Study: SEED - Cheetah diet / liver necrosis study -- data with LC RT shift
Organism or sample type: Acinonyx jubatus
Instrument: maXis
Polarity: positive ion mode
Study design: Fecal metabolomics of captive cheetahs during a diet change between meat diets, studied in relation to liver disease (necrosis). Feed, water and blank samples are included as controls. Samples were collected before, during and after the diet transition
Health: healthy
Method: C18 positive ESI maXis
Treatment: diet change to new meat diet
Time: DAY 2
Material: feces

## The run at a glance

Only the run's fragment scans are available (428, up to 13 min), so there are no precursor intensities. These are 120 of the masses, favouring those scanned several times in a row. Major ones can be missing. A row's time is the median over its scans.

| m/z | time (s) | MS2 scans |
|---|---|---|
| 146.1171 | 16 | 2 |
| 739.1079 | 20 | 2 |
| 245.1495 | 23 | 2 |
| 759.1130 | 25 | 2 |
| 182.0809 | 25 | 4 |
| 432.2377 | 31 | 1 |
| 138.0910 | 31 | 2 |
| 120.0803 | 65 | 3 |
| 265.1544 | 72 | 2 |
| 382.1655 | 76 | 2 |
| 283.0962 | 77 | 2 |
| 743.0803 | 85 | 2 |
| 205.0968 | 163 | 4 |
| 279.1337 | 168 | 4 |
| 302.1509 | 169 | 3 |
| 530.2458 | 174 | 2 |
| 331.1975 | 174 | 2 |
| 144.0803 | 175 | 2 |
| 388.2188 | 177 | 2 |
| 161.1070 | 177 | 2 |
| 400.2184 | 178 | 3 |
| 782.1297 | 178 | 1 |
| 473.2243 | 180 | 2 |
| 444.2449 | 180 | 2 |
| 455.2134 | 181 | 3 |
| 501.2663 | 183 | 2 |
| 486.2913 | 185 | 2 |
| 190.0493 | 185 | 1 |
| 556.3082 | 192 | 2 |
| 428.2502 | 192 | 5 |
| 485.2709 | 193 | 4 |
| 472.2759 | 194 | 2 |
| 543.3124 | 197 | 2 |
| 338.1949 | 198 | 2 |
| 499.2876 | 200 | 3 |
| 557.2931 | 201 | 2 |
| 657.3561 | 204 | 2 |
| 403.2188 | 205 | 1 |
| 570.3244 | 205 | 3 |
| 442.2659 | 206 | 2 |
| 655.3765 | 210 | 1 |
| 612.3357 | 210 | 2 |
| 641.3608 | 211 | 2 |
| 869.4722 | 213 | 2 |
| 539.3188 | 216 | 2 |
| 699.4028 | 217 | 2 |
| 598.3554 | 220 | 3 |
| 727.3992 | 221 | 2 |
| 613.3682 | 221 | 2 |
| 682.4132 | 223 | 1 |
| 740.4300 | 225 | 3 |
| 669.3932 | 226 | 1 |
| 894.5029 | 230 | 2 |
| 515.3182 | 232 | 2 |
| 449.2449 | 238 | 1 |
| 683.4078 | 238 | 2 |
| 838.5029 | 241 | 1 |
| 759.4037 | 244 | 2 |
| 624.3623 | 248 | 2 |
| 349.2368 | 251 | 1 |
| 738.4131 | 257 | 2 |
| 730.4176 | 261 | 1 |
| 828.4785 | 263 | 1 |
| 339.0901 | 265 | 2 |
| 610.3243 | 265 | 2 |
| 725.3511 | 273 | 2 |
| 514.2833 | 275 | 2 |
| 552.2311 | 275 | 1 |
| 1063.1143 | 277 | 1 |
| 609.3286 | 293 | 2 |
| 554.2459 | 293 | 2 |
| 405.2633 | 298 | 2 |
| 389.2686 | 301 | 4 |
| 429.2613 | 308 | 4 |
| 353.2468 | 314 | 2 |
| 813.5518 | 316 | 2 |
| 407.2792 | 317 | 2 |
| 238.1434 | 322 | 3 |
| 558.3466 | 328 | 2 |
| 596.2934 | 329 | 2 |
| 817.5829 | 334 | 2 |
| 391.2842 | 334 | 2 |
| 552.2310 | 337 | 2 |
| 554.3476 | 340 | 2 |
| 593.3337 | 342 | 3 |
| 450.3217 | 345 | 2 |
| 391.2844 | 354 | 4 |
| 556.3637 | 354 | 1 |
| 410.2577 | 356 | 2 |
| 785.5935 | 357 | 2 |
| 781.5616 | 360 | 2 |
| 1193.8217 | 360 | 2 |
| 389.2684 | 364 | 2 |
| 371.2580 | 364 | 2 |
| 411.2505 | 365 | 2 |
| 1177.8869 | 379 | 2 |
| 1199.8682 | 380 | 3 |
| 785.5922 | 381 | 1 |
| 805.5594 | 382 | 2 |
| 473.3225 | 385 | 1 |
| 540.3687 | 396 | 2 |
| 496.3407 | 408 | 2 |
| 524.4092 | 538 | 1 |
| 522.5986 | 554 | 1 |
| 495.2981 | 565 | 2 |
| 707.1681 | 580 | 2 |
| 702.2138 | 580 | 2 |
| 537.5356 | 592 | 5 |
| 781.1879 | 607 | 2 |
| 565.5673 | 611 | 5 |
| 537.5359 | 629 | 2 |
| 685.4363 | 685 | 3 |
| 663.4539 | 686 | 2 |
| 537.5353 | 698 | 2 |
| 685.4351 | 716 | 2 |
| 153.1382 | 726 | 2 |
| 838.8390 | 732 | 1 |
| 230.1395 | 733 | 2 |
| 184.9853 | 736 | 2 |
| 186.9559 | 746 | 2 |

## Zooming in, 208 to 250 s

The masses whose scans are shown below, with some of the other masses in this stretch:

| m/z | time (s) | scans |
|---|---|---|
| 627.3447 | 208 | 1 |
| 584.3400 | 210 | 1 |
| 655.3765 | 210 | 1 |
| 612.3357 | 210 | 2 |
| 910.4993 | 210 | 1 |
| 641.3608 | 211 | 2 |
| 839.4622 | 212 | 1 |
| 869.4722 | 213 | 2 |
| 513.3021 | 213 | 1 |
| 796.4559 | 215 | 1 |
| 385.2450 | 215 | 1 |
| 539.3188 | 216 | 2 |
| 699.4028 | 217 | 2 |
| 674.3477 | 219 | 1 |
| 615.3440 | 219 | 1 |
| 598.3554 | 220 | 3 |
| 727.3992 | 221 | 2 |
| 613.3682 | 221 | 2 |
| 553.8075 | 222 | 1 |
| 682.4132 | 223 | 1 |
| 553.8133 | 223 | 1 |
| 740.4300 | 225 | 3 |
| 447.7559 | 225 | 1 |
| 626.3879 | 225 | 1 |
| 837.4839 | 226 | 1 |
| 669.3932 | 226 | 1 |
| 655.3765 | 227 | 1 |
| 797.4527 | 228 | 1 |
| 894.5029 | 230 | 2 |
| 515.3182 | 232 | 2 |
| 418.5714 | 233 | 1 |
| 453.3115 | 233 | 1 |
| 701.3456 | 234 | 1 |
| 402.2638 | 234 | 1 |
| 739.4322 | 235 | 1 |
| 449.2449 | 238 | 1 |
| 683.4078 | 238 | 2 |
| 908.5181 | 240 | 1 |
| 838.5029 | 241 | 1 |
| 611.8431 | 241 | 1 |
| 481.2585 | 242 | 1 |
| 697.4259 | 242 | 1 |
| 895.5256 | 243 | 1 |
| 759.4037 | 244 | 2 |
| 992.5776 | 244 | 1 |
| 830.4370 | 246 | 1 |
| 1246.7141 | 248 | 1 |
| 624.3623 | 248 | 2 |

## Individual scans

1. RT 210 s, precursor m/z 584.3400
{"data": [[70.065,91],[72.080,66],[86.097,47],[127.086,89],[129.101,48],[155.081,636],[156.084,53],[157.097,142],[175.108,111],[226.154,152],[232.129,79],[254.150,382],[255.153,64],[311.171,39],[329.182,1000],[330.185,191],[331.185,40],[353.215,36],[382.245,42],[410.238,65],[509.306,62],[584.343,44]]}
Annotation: C26H46N7O8+; most likely C26H45N7O8 as [M+H]+. No structure assigned. Class: Polypeptides.
Chance of each structure for C26H45N7O8 [M+H]+:
  CC(C)C(NC(=O)CNC(=O)C1CCCN1C(=O)C(NC(=O)C(NC(=O)CN)C(C)C)C(C)C)C(=O)NCC(=O)O (in silico), p=0.15
  something else, p=0.85
Annotated peaks:
  m/z 584.343 C26H46N7O8+ precursor
  m/z 509.306 C24H41N6O6+ (loss of C2H5NO2)
  m/z 410.238 C19H32N5O5+ (loss of C7H14N2O3)
  m/z 329.182 C14H25N4O5+
  m/z 254.150 C12H20N3O3+
  m/z 226.154 C11H20N3O2+
  m/z 175.108 C7H15N2O3+
  m/z 157.097 C7H13N2O2+
  m/z 155.081 C7H11N2O2+
  m/z 127.086 C6H11N2O+
  m/z 86.097 C5H12N+
  m/z 72.080 C4H10N+
  m/z 70.065 C4H8N+

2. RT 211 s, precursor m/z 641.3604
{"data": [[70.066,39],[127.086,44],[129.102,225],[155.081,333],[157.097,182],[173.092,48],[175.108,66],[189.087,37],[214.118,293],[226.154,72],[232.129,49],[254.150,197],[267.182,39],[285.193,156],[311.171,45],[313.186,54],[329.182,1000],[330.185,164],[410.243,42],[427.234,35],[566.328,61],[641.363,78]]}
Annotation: [M+H]+ of C28H48N8O9; a weak lead is CC(C)C(NC(=O)CN)C(=O)NCC(=O)NC(C(=O)N1CCCC1C(=O)NCC(=O)NC(C(=O)NCC(=O)O)C(C)C)C(C)C or something close to it. Class: Polypeptides.
Annotated peaks:
  m/z 641.363 C28H49N8O9+ precursor
  m/z 566.328 C26H44N7O7+ (loss of C2H5NO2)
  m/z 254.150 C12H20N3O3+
  m/z 226.154 C11H20N3O2+
  m/z 214.118 C9H16N3O3+
  m/z 175.108 C7H15N2O3+
  m/z 173.092 C7H13N2O3+
  m/z 157.097 C7H13N2O2+
  m/z 155.081 C7H11N2O2+
  m/z 129.102 C6H13N2O+
  m/z 127.086 C6H11N2O+

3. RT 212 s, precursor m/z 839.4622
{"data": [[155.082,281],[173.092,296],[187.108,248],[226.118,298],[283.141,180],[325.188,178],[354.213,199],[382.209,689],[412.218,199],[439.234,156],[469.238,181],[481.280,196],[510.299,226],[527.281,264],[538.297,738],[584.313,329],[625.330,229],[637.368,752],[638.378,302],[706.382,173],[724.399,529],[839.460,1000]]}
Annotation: No confident formula. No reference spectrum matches.

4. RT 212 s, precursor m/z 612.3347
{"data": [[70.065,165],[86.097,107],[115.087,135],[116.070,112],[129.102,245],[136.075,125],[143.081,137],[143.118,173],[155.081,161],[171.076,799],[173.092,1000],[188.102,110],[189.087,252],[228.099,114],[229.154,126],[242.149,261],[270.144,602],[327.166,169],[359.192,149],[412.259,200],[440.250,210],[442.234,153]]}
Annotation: Best ion formula, uncertain: C27H46N7O9+. Another ion of the same compound would help confirm this.
Annotated peaks:
  m/z 442.234 C24H32N3O5+
  m/z 440.250 C20H34N5O6+ (loss of C7H12N2O3)
  m/z 412.259 C24H34N3O3+
  m/z 359.192 C15H27N4O6+
  m/z 242.149 C11H20N3O3+
  m/z 229.154 C11H21N2O3+
  m/z 228.099 C10H10N7+
  m/z 189.087 C7H13N2O4+
  m/z 173.092 C7H13N2O3+
  m/z 171.076 C7H11N2O3+
  m/z 155.081 C7H11N2O2+
  m/z 143.118 C7H15N2O+
  m/z 143.081 C6H11N2O2+
  m/z 136.075 C8H10NO+
  m/z 129.102 C6H13N2O+
  m/z 116.070 C5H10NO2+
  m/z 115.087 C5H11N2O+
  m/z 86.097 C5H12N+
  m/z 70.065 C4H8N+

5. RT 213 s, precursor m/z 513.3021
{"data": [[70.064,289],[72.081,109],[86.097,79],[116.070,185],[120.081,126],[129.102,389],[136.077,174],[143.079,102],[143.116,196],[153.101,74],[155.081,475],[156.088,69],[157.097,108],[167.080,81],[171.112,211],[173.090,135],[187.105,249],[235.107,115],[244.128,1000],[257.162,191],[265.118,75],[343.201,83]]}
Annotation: Small ions: 129.102 C6H13N2O+, 120.081 C8H10N+, 116.070 C5H10NO2+, 72.081 C4H10N+, 70.064 C4H8N+. Often a marker: 70.064 (proline immonium); isomers are possible. No confident formula. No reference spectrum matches.

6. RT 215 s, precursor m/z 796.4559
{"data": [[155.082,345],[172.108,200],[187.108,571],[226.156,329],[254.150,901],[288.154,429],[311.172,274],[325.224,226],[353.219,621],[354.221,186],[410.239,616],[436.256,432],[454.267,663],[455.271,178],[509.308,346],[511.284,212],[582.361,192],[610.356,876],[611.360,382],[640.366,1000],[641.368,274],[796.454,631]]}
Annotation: Best ion formula, uncertain: C36H62N9O11+.
Annotated peaks:
  m/z 796.454 C36H62N9O11+ precursor
  m/z 254.150 C12H20N3O3+
  m/z 187.108 C8H15N2O3+
  m/z 172.108 C7H14N3O2+
  m/z 155.082 C7H11N2O2+

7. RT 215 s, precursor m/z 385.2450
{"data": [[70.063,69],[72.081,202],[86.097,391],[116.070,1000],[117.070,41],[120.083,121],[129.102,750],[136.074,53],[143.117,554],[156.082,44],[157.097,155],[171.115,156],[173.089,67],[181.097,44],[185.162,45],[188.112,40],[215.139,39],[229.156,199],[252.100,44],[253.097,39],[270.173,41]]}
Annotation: C18H33N4O5+; most likely C18H32N4O5 as [M+H]+. No structure assigned.
Annotated peaks:
  m/z 181.097 C9H13N2O2+
  m/z 157.097 C7H13N2O2+
  m/z 143.117 C7H15N2O+
  m/z 129.102 C6H13N2O+
  m/z 117.070 C9H9+
  m/z 116.070 C5H10NO2+
  m/z 86.097 C5H12N+
  m/z 72.081 C4H10N+

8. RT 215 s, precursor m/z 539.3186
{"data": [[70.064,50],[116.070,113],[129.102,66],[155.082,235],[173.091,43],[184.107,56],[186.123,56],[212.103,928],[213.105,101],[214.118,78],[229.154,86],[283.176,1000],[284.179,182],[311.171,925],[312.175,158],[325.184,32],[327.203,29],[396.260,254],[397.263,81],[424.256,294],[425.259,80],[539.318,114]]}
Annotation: Best ion formula, uncertain: C25H43N6O7+.
Annotated peaks:
  m/z 539.318 C25H43N6O7+ precursor
  m/z 396.260 C19H34N5O4+ (loss of C6H9NO3)
  m/z 311.171 C14H23N4O4+
  m/z 229.154 C11H21N2O3+
  m/z 214.118 C9H16N3O3+
  m/z 212.103 C9H14N3O3+
  m/z 186.123 C8H16N3O2+
  m/z 184.107 C8H14N3O2+
  m/z 173.091 C7H13N2O3+
  m/z 129.102 C6H13N2O+
  m/z 116.070 C5H10NO2+
  m/z 70.064 C4H8N+

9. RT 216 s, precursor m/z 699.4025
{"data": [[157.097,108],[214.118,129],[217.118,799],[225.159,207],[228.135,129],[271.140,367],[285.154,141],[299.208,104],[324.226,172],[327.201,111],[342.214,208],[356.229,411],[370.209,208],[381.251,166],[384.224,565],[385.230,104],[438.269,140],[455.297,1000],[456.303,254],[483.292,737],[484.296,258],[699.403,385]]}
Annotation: No confident formula. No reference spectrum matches.

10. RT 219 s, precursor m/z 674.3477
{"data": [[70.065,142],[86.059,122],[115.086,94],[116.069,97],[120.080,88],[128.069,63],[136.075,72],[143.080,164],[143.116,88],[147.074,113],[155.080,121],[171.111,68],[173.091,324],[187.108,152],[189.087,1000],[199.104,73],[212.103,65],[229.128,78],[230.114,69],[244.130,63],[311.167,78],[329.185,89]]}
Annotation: Small ions: 173.091 C7H13N2O3+, 120.080 C8H10N+, 115.086 C5H11N2O+, 86.059 C4H8NO+, 70.065 C4H8N+. No confident formula. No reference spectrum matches.

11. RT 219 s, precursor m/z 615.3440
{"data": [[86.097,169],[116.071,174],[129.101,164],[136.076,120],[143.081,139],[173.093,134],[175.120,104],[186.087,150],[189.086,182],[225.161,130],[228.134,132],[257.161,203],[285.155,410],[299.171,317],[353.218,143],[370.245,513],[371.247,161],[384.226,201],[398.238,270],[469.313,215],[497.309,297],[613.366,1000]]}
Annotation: Small ions: 143.081 C6H11N2O2+, 136.076 C8H10NO+, 86.097 C5H12N+. Often a marker: 86.097 (leucine or isoleucine immonium); isomers are possible. No confident formula. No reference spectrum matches.

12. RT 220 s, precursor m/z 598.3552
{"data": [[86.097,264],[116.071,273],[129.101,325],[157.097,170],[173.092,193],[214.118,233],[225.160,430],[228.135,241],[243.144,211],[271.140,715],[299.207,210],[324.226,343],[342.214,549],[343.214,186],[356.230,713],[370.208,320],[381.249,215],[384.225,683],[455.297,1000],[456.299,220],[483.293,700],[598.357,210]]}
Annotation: C27H48N7O8+; most likely C27H47N7O8 as [M+H]+. No structure assigned. Class: Polypeptides.
Annotated peaks:
  m/z 598.357 C27H48N7O8+ precursor
  m/z 370.208 C16H28N5O5+
  m/z 343.214 C24H27N2+
  m/z 299.207 C14H27N4O3+
  m/z 271.140 C11H19N4O4+
  m/z 243.144 C10H19N4O3+
  m/z 228.135 C10H18N3O3+
  m/z 225.160 C12H21N2O2+
  m/z 214.118 C9H16N3O3+
  m/z 173.092 C7H13N2O3+
  m/z 157.097 C7H13N2O2+
  m/z 129.101 C6H13N2O+
  m/z 116.071 C5H10NO2+
  m/z 86.097 C5H12N+

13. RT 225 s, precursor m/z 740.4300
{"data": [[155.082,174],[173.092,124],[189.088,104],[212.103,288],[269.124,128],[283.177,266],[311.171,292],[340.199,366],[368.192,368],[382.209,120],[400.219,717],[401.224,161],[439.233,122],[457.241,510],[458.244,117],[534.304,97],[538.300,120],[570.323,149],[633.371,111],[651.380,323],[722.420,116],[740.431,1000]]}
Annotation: Formula C39H55F2N7O5 ([M+H]+), rings plus double bonds: 15. No structure assigned.
Annotated peaks:
  m/z 740.431 C39H56F2N7O5+ precursor
  m/z 722.420 C39H54F2N7O4+ (loss of H2O)
  m/z 173.092 C7H13N2O3+

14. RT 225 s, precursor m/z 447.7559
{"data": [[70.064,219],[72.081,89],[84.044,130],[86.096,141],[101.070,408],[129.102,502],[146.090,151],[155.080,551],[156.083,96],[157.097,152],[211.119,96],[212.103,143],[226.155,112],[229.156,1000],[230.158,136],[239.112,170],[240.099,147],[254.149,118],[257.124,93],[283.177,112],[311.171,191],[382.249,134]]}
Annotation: Small ions: 129.102 C6H13N2O+, 101.070 C4H9N2O+, 86.096 C5H12N+, 84.044 C4H6NO+, 72.081 C4H10N+. No confident formula. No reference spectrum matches.

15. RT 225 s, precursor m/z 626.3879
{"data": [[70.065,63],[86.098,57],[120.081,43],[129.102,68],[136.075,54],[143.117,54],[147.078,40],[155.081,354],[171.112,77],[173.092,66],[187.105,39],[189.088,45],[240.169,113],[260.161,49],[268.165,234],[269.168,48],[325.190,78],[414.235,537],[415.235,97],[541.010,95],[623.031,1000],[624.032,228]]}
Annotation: Small ions: 155.081 C7H11N2O2+, 70.065 C4H8N+. No confident formula. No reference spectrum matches.

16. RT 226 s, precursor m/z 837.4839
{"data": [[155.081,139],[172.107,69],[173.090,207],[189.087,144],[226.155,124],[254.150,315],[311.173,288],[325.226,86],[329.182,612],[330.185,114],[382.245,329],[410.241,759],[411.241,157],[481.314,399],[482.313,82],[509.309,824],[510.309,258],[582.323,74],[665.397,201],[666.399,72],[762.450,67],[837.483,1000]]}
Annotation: C38H65N10O11+; most likely C38H64N10O11 as [M+H]+. No structure assigned. Class: Polypeptides.
Chance of each structure for C38H64N10O11 [M+H]+:
  CC(C)C(N)C(=O)N1CCCC1C(=O)NCC(=O)NC(C(=O)NCC(=O)NC(C(=O)N1CCCC1C(=O)NCC(=O)NC(C(=O)NCC(=O)O)C(C)C)C(C)C)C(C)C, p=0.46
  something else, p=0.54
Annotated peaks:
  m/z 837.483 C38H65N10O11+ precursor
  m/z 762.450 C36H60N9O9+ (loss of C2H5NO2)
  m/z 482.313 C27H40N5O3+
  m/z 325.226 C21H29N2O+
  m/z 226.155 C11H20N3O2+
  m/z 189.087 C7H13N2O4+
  m/z 172.107 C7H14N3O2+
  m/z 155.081 C7H11N2O2+

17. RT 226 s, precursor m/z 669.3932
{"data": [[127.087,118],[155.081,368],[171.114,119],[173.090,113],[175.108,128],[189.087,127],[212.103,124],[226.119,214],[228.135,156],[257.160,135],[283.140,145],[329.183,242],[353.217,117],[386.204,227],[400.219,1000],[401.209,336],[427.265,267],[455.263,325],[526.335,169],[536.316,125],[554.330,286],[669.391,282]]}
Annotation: No confident formula. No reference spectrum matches.

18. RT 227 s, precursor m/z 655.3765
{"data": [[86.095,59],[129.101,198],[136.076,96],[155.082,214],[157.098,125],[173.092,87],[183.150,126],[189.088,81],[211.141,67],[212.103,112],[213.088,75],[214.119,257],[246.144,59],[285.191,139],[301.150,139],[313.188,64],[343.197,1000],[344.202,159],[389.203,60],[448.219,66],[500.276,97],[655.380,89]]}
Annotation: No confident formula. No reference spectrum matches.

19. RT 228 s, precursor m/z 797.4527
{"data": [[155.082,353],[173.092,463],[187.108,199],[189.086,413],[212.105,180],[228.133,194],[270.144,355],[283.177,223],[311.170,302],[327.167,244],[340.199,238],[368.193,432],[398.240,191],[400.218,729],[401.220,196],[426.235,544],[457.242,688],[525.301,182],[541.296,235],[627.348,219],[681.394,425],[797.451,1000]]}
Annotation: No confident formula. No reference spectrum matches.

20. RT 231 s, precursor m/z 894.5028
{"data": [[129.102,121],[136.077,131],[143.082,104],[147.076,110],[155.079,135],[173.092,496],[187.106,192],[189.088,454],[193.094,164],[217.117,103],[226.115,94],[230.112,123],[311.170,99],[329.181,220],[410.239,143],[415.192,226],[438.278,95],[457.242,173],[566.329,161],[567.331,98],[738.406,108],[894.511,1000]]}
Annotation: Small ions: 147.076 C5H11N2O3+. No confident formula. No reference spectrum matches.

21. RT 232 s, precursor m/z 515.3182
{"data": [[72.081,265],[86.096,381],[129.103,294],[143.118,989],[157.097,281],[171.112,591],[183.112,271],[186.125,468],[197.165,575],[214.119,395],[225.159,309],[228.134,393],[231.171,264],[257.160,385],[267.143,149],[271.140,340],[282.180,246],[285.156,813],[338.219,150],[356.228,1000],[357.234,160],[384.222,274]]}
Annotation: Best ion formula, uncertain: C23H43N6O7+.
Annotated peaks:
  m/z 384.222 C17H30N5O5+ (loss of C6H13NO2)
  m/z 356.228 C16H30N5O4+ (loss of C7H13NO3)
  m/z 338.219 C16H28N5O3+ (loss of C7H15NO4)
  m/z 285.156 C12H21N4O4+
  m/z 282.180 C14H24N3O3+
  m/z 271.140 C11H19N4O4+
  m/z 257.160 C11H21N4O3+
  m/z 231.171 C11H23N2O3+
  m/z 228.134 C10H18N3O3+
  m/z 225.159 C12H21N2O2+
  m/z 214.119 C9H16N3O3+
  m/z 197.165 C11H21N2O+
  m/z 183.112 C9H15N2O2+
  m/z 171.112 C8H15N2O2+
  m/z 157.097 C7H13N2O2+
  m/z 143.118 C7H15N2O+
  m/z 129.103 C6H13N2O+
  m/z 86.096 C5H12N+
  m/z 72.081 C4H10N+

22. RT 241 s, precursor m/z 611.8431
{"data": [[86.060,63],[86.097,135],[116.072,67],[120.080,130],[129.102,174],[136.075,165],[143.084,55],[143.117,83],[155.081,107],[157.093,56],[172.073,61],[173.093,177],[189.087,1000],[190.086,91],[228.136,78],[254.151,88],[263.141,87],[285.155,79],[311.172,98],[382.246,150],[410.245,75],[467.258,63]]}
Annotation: Small ions: 136.075 C8H10NO+, 120.080 C8H10N+, 86.097 C5H12N+, 86.060 C4H8NO+. Often a marker: 136.075 (tyrosine immonium); isomers are possible. No confident formula. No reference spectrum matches.

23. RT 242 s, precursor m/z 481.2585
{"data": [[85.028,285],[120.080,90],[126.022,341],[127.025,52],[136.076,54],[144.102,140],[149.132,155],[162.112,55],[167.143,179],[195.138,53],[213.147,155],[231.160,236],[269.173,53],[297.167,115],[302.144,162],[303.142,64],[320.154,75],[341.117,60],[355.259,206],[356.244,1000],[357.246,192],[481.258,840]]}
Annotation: C21H41N2O8S+; most likely C21H40N2O8S as [M+H]+. No structure assigned. Class: Fatty Acyls.
Chance of each structure for C21H40N2O8S [M+H]+:
  C[N+](C)(C)CC(CC(=O)[O-])OC(=O)CCCCCCCCCCC(=O)NCCS(=O)(=O)O (in silico), p=0.22
  something else, p=0.78
Annotated peaks:
  m/z 481.258 C21H41N2O8S+ precursor
  m/z 356.244 C19H34NO5+ (loss of C2H7NO3S)
  m/z 355.259 C19H35N2O4+ (loss of C2H6O4S)
  m/z 320.154 C14H26NO5S+ (loss of C7H15NO3)
  m/z 297.167 C16H25O5+
  m/z 269.173 C15H25O4+
  m/z 231.160 C12H23O4+
  m/z 213.147 C12H21O3+
  m/z 195.138 C12H19O2+
  m/z 167.143 C11H19O+
  m/z 162.112 C7H16NO3+
  m/z 149.132 C11H17+
  m/z 144.102 C7H14NO2+
  m/z 136.076 C8H10NO+
  m/z 126.022 C2H8NO3S+
  m/z 120.080 C8H10N+
  m/z 85.028 C4H5O2+

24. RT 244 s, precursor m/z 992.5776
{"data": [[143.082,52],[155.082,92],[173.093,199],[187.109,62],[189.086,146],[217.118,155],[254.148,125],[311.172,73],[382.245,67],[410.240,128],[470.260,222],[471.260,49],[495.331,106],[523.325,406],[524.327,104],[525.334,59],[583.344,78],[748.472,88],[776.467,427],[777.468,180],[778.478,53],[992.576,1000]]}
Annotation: No confident formula. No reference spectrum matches.

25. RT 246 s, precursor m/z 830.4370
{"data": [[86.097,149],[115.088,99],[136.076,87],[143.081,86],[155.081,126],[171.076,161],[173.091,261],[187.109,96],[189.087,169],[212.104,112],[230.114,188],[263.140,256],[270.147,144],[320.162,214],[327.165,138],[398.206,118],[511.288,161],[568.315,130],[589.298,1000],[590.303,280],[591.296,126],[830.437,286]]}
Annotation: Small ions: 173.091 C7H13N2O3+, 171.076 C7H11N2O3+, 143.081 C6H11N2O2+, 136.076 C8H10NO+, 86.097 C5H12N+. No confident formula. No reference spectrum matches.

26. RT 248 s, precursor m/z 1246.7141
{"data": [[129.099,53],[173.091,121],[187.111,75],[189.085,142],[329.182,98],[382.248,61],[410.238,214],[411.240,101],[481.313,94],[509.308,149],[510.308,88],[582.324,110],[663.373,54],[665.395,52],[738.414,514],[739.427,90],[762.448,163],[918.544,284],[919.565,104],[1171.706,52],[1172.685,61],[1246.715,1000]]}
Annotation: Best ion formula, uncertain: C57H96N15O16+.
Annotated peaks:
  m/z 1246.715 C57H96N15O16+ precursor
  m/z 382.248 C23H32N3O2+
  m/z 187.111 C13H15O+
  m/z 173.091 C7H13N2O3+

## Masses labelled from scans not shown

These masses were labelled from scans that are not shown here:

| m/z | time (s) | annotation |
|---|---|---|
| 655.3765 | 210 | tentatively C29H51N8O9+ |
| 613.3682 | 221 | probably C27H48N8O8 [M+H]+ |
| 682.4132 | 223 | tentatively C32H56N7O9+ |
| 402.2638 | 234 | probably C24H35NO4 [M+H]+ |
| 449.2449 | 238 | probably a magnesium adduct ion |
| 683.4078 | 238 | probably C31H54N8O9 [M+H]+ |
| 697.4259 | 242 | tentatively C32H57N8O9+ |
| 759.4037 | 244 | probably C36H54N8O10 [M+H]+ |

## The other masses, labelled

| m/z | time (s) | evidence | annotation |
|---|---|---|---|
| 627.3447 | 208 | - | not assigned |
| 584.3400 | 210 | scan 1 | probably C26H45N7O8 [M+H]+ |
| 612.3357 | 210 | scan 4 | tentatively C27H46N7O9+ |
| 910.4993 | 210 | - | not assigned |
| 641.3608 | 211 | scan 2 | tentatively CC(C)C(NC(=O)CN)C(=O)NCC(=O)NC(C(=O)N1CCCC1C(=O)NCC(=O)NC(C(=O)NCC(=O)O)C(C)C)C(C)C or an isomer, C28H48N8O9 [M+H]+ |
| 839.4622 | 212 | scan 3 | not assigned |
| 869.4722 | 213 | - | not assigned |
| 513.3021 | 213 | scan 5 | not assigned |
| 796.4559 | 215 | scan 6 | tentatively C36H62N9O11+ |
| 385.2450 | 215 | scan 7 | probably C18H32N4O5 [M+H]+ |
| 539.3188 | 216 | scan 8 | tentatively C25H43N6O7+ |
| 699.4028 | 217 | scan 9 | not assigned |
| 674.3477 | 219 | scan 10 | not assigned |
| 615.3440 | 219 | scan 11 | not assigned |
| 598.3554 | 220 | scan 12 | probably C27H47N7O8 [M+H]+ |
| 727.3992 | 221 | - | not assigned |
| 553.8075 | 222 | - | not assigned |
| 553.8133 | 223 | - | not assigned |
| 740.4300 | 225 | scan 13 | probably C39H55F2N7O5 [M+H]+ |
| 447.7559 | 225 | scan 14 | not assigned |
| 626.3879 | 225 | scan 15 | not assigned |
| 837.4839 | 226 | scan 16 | probably C38H64N10O11 [M+H]+ |
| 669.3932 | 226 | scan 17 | not assigned |
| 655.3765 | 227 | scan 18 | not assigned |
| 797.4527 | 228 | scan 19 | not assigned |
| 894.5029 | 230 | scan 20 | not assigned |
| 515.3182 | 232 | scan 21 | tentatively C23H43N6O7+ |
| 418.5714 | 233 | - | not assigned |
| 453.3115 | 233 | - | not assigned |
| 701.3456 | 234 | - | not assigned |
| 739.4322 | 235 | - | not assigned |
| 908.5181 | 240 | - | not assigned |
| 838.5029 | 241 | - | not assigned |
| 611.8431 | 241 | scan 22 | not assigned |
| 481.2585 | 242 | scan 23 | probably C21H40N2O8S [M+H]+ |
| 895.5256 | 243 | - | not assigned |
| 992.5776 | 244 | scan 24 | not assigned |
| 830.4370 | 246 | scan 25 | not assigned |
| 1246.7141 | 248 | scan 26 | tentatively C57H96N15O16+ |
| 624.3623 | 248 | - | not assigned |